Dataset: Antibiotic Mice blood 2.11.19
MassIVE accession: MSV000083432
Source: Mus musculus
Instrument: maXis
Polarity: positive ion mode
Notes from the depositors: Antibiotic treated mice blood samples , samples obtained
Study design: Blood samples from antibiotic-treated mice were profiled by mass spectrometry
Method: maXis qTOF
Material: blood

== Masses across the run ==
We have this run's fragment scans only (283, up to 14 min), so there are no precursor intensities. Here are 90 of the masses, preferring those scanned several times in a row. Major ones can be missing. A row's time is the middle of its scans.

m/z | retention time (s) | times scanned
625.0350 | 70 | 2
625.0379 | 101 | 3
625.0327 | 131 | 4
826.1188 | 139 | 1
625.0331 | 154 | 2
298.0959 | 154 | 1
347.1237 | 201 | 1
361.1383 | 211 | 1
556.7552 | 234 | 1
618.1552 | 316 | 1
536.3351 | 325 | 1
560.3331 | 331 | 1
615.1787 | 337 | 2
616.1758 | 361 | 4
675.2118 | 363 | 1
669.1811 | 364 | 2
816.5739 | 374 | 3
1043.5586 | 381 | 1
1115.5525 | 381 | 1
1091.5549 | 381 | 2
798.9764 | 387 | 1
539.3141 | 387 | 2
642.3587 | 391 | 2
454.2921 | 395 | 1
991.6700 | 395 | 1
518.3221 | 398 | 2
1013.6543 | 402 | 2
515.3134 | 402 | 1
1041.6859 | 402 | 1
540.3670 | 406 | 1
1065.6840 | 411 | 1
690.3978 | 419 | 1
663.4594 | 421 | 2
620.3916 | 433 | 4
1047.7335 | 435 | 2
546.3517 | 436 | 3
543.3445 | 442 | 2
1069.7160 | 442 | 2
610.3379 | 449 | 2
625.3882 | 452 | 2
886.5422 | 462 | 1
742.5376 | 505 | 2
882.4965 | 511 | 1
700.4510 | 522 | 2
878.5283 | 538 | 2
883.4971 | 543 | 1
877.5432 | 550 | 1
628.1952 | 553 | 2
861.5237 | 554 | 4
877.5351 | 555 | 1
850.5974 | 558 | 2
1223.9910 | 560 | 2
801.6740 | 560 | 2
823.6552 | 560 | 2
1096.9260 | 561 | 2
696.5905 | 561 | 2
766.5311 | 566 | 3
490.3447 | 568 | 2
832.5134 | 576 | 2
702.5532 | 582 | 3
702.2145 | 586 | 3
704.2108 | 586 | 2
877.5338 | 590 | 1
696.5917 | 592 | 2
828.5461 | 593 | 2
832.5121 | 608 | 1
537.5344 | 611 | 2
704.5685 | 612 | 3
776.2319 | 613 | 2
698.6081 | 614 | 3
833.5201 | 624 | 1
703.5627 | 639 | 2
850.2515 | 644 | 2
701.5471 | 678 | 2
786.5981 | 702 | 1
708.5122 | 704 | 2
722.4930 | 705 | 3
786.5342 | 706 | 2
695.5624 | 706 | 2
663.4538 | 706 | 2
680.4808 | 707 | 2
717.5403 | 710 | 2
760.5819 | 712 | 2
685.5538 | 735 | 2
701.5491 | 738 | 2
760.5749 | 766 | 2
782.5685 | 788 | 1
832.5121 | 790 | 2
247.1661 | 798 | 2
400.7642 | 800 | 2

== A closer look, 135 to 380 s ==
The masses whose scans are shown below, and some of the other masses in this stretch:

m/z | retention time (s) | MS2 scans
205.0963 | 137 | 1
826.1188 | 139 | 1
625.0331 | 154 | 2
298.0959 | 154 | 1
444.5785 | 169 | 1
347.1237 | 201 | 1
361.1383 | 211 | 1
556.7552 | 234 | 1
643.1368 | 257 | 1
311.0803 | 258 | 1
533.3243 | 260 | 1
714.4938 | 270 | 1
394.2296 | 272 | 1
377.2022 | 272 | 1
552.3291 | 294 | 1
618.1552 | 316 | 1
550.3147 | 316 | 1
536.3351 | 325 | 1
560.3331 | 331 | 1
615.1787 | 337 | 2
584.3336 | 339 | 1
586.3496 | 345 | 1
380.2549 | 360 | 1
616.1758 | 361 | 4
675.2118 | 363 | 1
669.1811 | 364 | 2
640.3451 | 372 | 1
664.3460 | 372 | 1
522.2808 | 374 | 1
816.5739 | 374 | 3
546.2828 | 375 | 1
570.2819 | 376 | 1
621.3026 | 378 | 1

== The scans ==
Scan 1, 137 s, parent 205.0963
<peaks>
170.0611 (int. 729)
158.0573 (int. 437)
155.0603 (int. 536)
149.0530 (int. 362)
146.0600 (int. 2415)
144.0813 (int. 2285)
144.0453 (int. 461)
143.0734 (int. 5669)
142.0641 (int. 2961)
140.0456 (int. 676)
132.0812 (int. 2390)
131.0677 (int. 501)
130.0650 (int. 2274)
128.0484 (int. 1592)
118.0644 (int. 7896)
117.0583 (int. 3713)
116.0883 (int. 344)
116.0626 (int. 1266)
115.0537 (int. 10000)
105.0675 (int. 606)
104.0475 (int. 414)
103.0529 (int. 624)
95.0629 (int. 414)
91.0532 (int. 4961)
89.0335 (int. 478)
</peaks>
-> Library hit: Tryptophan; C11H12N2O2; [M+H]+; NC(Cc1c[nH]c2ccccc12)C(=O)O. Regioisomers cannot be ruled out by MS2.
Assigned peaks:
- 89.0335 C2H5N2O2+
- 91.0532 C7H7+
- 103.0529 C8H7+
- 115.0537 C9H7+
- 118.0644 C8H8N+
- 128.0484 C9H6N+
- 130.0650 C9H8N+ indolylmethyl (quinolinium)
- 132.0812 C9H10N+
- 142.0641 C10H8N+
- 144.0813 C10H10N+
- 146.0600 C9H8NO+
- 155.0603 C10H7N2+
- 170.0611 C11H8NO+

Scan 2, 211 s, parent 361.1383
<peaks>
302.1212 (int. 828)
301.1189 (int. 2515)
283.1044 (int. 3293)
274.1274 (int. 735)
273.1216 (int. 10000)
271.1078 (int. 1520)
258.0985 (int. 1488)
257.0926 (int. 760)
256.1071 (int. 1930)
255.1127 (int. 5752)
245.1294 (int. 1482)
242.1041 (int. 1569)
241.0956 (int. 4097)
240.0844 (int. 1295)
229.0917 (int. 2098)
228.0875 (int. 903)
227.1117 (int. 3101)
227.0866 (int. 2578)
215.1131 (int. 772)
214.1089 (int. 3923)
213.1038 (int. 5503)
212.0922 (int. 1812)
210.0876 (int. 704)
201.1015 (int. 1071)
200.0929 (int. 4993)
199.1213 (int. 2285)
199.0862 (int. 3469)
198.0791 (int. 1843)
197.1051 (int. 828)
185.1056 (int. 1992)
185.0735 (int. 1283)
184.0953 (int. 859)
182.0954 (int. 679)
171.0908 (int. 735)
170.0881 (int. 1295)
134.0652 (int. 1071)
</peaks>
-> Tentative composition C18H21N2O6+. (p = 0.69).
Assigned peaks:
- 171.0908 C11H11N2+
- 182.0954 C13H12N+
- 184.0953 C9H14NO3+
- 185.1056 C12H13N2+
- 199.0862 C12H11N2O+
- 199.1213 C13H15N2+
- 200.0929 C9H14NO4+
- 201.1015 C12H13N2O+
- 212.0922 C10H14NO4+
- 240.0844 C11H14NO5+
- 241.0956 C14H13N2O2+
- 245.1294 C14H17N2O2+
- 255.1127 C15H15N2O2+
- 257.0926 C14H13N2O3+
- 271.1078 C15H15N2O3+
- 273.1216 C15H17N2O3+
- 301.1189 C16H17N2O4+

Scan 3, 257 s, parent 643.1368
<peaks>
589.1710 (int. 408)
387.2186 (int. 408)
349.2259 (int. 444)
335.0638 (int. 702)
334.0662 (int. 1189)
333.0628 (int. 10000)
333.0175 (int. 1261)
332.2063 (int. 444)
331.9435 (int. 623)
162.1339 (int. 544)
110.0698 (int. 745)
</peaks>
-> Tentative composition C24H28N8NaO8S2+. This scan alone may not settle the call. (p = 0.77).
Assigned peaks:
- 162.1339 C5H16N5O+

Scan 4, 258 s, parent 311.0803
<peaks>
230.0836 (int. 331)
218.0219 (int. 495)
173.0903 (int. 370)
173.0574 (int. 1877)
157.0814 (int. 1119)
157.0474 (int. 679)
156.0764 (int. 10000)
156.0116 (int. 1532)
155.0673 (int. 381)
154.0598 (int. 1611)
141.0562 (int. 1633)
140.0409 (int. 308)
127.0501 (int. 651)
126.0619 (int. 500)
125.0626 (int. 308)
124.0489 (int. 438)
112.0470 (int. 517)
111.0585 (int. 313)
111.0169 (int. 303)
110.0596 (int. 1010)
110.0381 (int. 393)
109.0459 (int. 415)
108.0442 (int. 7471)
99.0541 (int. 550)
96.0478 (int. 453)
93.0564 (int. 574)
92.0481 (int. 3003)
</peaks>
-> [M+H]+ of C12H14N4O4S. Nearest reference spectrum Sulfadimethoxine, COc1cc(NS(=O)(=O)c2ccc(N)cc2)nc(OC)n1; the fit is partial, so an isomer is as likely. Compound class: Benzenoids > Benzene and substituted derivatives.
Assigned peaks:
- 92.0481 C6H6N+
- 99.0541 C4H7N2O+
- 108.0442 C6H6NO+
- 110.0596 C6H8NO+
- 124.0489 C5H6N3O+
- 127.0501 C5H7N2O2+
- 154.0598 C6H8N3O2+
- 156.0116 C6H6NO2S+
- 156.0764 C6H10N3O2+
- 218.0219 C6H8N3O4S+

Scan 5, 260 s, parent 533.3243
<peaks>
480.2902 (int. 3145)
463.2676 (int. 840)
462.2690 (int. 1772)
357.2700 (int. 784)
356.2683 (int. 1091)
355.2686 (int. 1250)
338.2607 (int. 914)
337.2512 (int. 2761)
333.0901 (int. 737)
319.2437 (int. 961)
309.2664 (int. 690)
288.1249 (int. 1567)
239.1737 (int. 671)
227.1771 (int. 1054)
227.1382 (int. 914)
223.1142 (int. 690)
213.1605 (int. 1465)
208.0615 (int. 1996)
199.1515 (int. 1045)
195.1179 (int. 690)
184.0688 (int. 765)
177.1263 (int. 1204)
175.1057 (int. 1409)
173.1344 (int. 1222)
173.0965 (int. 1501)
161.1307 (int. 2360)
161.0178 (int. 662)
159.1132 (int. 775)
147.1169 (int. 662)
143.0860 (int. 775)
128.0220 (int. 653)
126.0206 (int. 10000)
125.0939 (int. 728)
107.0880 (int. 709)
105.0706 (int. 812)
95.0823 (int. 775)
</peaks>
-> [M+NH4]+ of C26H45NO7S; best candidate, uncertain: taurohyocholic acid, CC(CCC(=O)NCCS(=O)(=O)O)C1CCC2C3C(O)C(O)C4CC(O)CCC4(C)C3CCC12C. (p = 0.54). Likely class: Steroids and steroid derivatives.
Candidates for C26H45NO7S [M+NH4]+, with the chance of each:
- taurohyocholic acid, CC(CCC(=O)NCCS(=O)(=O)O)C1CCC2C3C(O)C(O)C4CC(O)CCC4(C)C3CCC12C (54%)
- CC(CCC(=O)NCCS(=O)(=O)O)C1CCC2C3(O)CCC4CC(O)CCC4(C)C3CC(O)C12C (12%)
- CC(CCC(=O)NCCS(=O)(=O)O)C1CCC2(O)C3C(O)CC4CC(O)CCC4(C)C3CCC12C (5%)
- CC(CCC(=O)NCCS(=O)(=O)O)C1CCC2C3C(O)CC4CC(O)CCC4(C)C3(O)CCC12C (3%)
- other (26%)
Assigned peaks:
- 105.0706 C8H9+
- 126.0206 C2H8NO3S+
- 143.0860 C11H11+
- 147.1169 C11H15+
- 159.1132 C7H15N2O2+
- 161.1307 C12H17+
- 173.0965 C12H13O+
- 173.1344 C10H21S+
- 177.1263 C12H17O+
- 195.1179 C15H15+
- 199.1515 C12H23S+
- 208.0615 C10H10NO4+
- 213.1605 C11H21N2O2+
- 223.1142 C13H19OS+
- 227.1382 C11H19N2O3+
- 227.1771 C17H23+
- 239.1737 C13H23N2O2+
- 288.1249 C13H22NO4S+
- 355.2686 C21H39O2S+
- 462.2690 C26H40NO4S+
- 463.2676 C23H43O7S+

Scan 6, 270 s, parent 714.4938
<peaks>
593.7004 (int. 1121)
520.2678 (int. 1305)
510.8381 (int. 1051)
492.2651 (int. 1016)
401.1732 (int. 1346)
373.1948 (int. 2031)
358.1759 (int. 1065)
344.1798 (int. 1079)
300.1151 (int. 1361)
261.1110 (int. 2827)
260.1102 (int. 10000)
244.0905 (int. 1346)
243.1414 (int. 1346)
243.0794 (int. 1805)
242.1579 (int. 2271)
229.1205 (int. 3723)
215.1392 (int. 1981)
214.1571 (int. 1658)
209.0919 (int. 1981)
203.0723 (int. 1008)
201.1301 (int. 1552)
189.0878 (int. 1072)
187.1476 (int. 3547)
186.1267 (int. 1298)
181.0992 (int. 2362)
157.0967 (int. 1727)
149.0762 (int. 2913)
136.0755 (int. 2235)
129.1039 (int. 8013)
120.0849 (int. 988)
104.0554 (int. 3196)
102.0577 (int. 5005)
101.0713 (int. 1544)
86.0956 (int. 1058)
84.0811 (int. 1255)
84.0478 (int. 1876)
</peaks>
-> By mass alone: 101.0713 C4H9N2O+, 86.0956 C5H12N+, 84.0811 C5H10N+.

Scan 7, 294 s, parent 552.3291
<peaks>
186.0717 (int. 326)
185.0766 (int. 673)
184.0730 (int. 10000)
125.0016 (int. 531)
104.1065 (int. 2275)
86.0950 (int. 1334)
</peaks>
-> Tentatively the lipid LPC 18:2;O2 (C26H50NO9P, [M+H]+). (p = 0.87).
Assigned peaks:
- 86.0950 C5H12N+
- 104.1065 C5H14NO+

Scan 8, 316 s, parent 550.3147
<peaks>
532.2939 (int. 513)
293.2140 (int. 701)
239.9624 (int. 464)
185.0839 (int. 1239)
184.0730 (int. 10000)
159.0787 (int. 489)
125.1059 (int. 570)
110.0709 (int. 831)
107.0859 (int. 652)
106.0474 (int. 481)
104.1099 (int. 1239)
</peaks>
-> Ion formula C26H49NO9P+; adduct and structure open. (p = 0.95). Likely class: Glycerophospholipids.
Assigned peaks:
- 107.0859 C8H11+
- 159.0787 C11H11O+

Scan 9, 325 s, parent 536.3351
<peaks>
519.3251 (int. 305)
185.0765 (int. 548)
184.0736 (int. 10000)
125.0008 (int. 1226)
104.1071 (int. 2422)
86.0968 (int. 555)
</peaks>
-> Tentatively the lipid LPC 18:2;O (C26H50NO8P, [M+H]+). (p = 0.92).
Assigned peaks:
- 86.0968 C5H12N+
- 104.1071 C5H14NO+
- 125.0008 C2H6O4P+

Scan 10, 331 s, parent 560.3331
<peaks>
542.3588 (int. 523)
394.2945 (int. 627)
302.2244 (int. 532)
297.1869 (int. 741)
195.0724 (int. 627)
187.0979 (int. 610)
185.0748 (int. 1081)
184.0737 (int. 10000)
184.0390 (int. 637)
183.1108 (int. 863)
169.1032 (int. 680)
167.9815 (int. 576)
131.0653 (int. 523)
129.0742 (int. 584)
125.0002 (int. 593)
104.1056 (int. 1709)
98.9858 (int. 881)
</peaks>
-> Probably PC 20:3, C28H50NO8P, as [M+H]+. (p = 0.76).
Assigned peaks:
- 104.1056 C5H14NO+
- 125.0002 C2H6O4P+
- 184.0390 C11H6NO2+
- 394.2945 C23H40NO4+

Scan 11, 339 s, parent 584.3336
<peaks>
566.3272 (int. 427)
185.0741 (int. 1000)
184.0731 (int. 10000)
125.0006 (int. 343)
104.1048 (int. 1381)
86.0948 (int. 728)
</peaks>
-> Tentatively the lipid LPC 22:6;O (C30H50NO8P, [M+H]+). (p = 0.56).
Assigned peaks:
- 566.3272 C30H49NO7P+

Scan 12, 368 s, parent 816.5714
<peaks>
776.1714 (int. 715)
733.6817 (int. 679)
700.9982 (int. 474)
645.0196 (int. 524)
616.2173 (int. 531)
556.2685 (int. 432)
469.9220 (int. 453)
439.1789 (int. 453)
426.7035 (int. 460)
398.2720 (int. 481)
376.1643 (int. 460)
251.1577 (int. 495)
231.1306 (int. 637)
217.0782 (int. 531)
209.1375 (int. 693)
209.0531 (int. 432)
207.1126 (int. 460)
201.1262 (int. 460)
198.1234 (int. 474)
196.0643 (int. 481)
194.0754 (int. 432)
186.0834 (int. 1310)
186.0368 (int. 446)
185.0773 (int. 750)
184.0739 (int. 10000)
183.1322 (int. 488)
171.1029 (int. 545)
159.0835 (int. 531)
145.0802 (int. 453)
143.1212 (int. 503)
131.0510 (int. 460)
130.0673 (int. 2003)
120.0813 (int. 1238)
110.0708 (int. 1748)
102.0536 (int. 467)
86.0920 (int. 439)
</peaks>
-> Tentatively the lipid PC 36:3;O2 (C44H82NO10P, [M+H]+). (p = 0.67).
Assigned peaks:
- 102.0536 C4H8NO2+
- 120.0813 C8H10N+
- 198.1234 C7H21NO3P+
- 201.1262 C14H17O+
- 207.1126 C9H20O3P+
- 209.1375 C9H21O5+
- 376.1643 C20H27NO4P+

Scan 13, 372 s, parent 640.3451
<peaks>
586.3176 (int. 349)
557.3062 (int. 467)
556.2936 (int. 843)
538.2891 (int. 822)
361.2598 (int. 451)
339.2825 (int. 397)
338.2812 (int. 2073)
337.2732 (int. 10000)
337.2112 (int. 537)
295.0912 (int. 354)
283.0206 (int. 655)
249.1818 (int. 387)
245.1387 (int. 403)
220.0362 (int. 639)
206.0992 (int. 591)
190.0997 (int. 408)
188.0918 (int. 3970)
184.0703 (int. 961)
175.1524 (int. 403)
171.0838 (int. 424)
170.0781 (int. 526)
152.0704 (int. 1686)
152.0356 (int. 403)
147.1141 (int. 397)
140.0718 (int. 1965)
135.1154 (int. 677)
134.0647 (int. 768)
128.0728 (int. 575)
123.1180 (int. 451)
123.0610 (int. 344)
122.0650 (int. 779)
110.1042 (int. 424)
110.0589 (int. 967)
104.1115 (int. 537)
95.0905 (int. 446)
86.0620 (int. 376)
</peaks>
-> Tentative composition C29H55NO12P+. (p = 0.86). Likely class: Glycerophospholipids.
Candidates for C29H54NO12P [M+H]+, with the chance of each:
- Hexosyl LPE 18:2, CCCCCC=CCC=CCCCCCCCC(=O)OC(CO)COP(=O)(O)OCCNC1OC(CO)C(O)C(O)C1O (15%)
- CCCCCC=CCC=CCCCCCCCC(=O)OCC(O)COP(=O)(O)OCCNCC1(O)OCC(O)C(O)C1O (15%)
- CCCCCC=CCC=CCCCCCCCC(=O)OC(CO)COP(=O)(O)OCCNCC1(O)OCC(O)C(O)C1O (15%)
- other (55%)
Assigned peaks:
- 110.0589 C6H8NO+
- 135.1154 C10H15+
- 152.0704 C8H10NO2+
- 188.0918 C8H14NO4+
- 220.0362 C7H11NO5P+
- 245.1387 C12H21O5+
- 337.2112 C16H34O5P+
- 337.2732 C21H37O3+
- 557.3062 C25H50O11P+

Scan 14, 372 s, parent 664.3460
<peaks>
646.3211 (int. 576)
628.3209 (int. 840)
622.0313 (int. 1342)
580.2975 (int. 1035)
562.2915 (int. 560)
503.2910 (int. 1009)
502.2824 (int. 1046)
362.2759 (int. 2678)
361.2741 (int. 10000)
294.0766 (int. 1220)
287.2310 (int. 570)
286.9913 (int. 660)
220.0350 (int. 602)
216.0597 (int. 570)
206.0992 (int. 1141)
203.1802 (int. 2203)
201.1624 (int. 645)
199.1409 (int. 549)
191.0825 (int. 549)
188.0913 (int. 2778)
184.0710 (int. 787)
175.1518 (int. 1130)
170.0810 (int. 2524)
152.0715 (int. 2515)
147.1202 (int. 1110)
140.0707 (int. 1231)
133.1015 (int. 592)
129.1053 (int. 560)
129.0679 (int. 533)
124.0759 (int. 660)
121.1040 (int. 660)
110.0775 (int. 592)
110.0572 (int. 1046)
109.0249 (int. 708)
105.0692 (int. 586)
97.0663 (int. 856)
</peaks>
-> By mass alone: 152.0715 C8H10NO2+, 133.1015 C10H13+.

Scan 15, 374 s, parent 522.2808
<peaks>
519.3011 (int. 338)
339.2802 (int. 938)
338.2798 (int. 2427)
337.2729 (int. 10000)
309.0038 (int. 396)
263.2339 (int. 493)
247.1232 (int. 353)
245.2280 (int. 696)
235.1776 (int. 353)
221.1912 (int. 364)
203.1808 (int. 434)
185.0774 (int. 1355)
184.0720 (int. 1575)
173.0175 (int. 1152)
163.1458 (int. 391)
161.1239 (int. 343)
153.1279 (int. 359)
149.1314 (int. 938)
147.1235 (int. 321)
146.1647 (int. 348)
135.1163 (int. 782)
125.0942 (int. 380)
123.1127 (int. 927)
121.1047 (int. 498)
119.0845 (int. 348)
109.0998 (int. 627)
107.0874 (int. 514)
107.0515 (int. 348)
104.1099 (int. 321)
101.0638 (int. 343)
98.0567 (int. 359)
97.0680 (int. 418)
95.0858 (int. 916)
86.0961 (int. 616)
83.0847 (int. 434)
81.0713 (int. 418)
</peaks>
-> Tentatively the lipid LPS 18:2 (C24H44NO9P, [M+H]+). (p = 0.54).
Assigned peaks:
- 83.0847 C6H11+
- 86.0961 C5H12N+
- 95.0858 C7H11+
- 109.0998 C8H13+
- 135.1163 C10H15+
- 149.1314 C11H17+
- 337.2729 C21H37O3+
- 338.2798 C17H41NO3P+

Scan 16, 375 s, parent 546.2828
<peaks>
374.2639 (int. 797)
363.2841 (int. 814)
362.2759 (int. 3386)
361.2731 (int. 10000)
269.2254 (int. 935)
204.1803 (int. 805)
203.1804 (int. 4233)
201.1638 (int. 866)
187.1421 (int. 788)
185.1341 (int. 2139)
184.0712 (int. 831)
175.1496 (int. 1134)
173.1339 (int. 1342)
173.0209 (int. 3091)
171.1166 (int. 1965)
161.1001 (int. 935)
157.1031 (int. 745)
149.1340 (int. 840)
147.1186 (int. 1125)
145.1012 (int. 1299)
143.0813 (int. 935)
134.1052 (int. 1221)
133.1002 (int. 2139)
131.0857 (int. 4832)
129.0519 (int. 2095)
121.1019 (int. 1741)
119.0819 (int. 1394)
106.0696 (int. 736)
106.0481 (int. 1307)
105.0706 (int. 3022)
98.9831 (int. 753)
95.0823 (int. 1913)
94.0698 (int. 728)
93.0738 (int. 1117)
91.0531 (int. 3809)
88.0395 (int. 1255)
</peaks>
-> Probably LPS 20:4, C26H44NO9P, as [M+H]+. (p = 0.88).
Assigned peaks:
- 88.0395 C3H6NO2+
- 91.0531 C7H7+
- 98.9831 H4O4P+
- 105.0706 C8H9+
- 121.1019 C9H13+
- 131.0857 C10H11+
- 133.1002 C10H13+
- 145.1012 C11H13+
- 171.1166 C13H15+
- 173.0209 C3H10O6P+
- 201.1638 C15H21+
- 203.1804 C15H23+
- 269.2254 C20H29+
- 361.2731 C23H37O3+

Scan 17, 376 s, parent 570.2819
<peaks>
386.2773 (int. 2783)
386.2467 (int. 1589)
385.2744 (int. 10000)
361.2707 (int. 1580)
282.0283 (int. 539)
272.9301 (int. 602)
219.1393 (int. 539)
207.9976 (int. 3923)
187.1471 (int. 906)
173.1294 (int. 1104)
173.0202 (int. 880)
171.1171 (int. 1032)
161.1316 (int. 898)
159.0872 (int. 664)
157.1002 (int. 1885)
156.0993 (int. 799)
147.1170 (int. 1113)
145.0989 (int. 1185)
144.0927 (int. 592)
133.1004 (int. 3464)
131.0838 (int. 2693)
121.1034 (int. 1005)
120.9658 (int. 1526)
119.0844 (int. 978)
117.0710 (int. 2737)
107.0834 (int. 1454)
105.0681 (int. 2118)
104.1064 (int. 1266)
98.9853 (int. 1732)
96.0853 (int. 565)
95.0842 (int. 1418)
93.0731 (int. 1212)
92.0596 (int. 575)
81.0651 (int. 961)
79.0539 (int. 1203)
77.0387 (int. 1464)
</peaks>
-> Tentatively the lipid LPS 22:6 (C28H44NO9P, [M+H]+). (p = 0.55).
Assigned peaks:
- 77.0387 C6H5+
- 79.0539 C6H7+
- 95.0842 C7H11+
- 98.9853 H4O4P+
- 104.1064 C5H14NO+
- 117.0710 C9H9+
- 119.0844 C9H11+
- 131.0838 C10H11+
- 133.1004 C10H13+
- 147.1170 C11H15+
- 157.1002 C12H13+
- 161.1316 C12H17+
- 171.1171 C13H15+
- 173.0202 C3H10O6P+
- 187.1471 C14H19+
- 219.1393 C14H19O2+
- 361.2707 C23H37O3+
- 385.2744 C25H37O3+

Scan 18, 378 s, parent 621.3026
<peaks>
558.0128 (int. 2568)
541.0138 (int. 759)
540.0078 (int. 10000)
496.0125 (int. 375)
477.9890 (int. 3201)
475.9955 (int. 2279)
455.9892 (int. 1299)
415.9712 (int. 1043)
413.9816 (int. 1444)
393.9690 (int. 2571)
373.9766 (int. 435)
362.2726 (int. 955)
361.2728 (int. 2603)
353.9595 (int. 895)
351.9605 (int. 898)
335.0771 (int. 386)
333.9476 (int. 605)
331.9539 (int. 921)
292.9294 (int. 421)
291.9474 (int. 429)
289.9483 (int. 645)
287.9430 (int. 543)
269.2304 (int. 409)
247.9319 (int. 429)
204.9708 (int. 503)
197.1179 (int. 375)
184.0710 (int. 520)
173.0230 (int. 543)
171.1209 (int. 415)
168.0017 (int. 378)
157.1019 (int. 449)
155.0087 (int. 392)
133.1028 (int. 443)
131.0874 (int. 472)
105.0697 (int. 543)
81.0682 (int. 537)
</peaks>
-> Ion formula C29H50O12P+; adduct and structure open. Some main peaks are unassigned, so the spectrum may be mixed.

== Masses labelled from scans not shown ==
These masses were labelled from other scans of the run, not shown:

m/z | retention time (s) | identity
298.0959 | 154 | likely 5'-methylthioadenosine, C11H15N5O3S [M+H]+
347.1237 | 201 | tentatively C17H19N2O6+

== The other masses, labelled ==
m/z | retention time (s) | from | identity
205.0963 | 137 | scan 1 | putatively Tryptophan, C11H12N2O2 [M+H]+
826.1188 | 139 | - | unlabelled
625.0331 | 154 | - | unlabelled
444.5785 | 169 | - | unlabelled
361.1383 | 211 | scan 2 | tentatively C18H21N2O6+
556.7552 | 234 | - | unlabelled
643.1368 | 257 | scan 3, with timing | probably [2M+Na]+ of the molecule that gives 311.0803 (tentatively Sulfadimethoxine or an isomer), often an added standard
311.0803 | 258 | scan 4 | tentatively Sulfadimethoxine or an isomer, C12H14N4O4S [M+H]+, often an added standard
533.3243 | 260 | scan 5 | tentatively taurohyocholic acid, C26H45NO7S [M+NH4]+
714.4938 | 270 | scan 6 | unlabelled
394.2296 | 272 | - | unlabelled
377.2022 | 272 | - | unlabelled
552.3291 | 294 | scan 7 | tentatively LPC 18:2;O2, C26H50NO9P [M+H]+
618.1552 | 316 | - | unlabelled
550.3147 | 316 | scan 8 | C26H49NO9P+
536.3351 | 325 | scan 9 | tentatively LPC 18:2;O, C26H50NO8P [M+H]+
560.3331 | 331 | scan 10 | likely PC 20:3, C28H50NO8P [M+H]+
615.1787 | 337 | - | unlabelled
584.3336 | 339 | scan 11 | tentatively LPC 22:6;O, C30H50NO8P [M+H]+
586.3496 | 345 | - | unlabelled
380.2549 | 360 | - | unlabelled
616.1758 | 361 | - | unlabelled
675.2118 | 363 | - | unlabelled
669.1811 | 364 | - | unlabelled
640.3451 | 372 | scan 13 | tentatively C29H55NO12P+
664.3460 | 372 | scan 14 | unlabelled
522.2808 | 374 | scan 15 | tentatively LPS 18:2, C24H44NO9P [M+H]+
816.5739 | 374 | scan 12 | tentatively PC 36:3;O2, C44H82NO10P [M+H]+
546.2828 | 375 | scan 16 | likely LPS 20:4, C26H44NO9P [M+H]+
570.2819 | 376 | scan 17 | tentatively LPS 22:6, C28H44NO9P [M+H]+
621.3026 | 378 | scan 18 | probably C29H50O12P+ (the spectrum may be mixed)

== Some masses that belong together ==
- At 258 s, 2 masses probably come from one molecule, tentatively Sulfadimethoxine or an isomer (C12H14N4O4S), often an added standard: 311.0803 [M+H]+ and 643.1368 [2M+Na]+.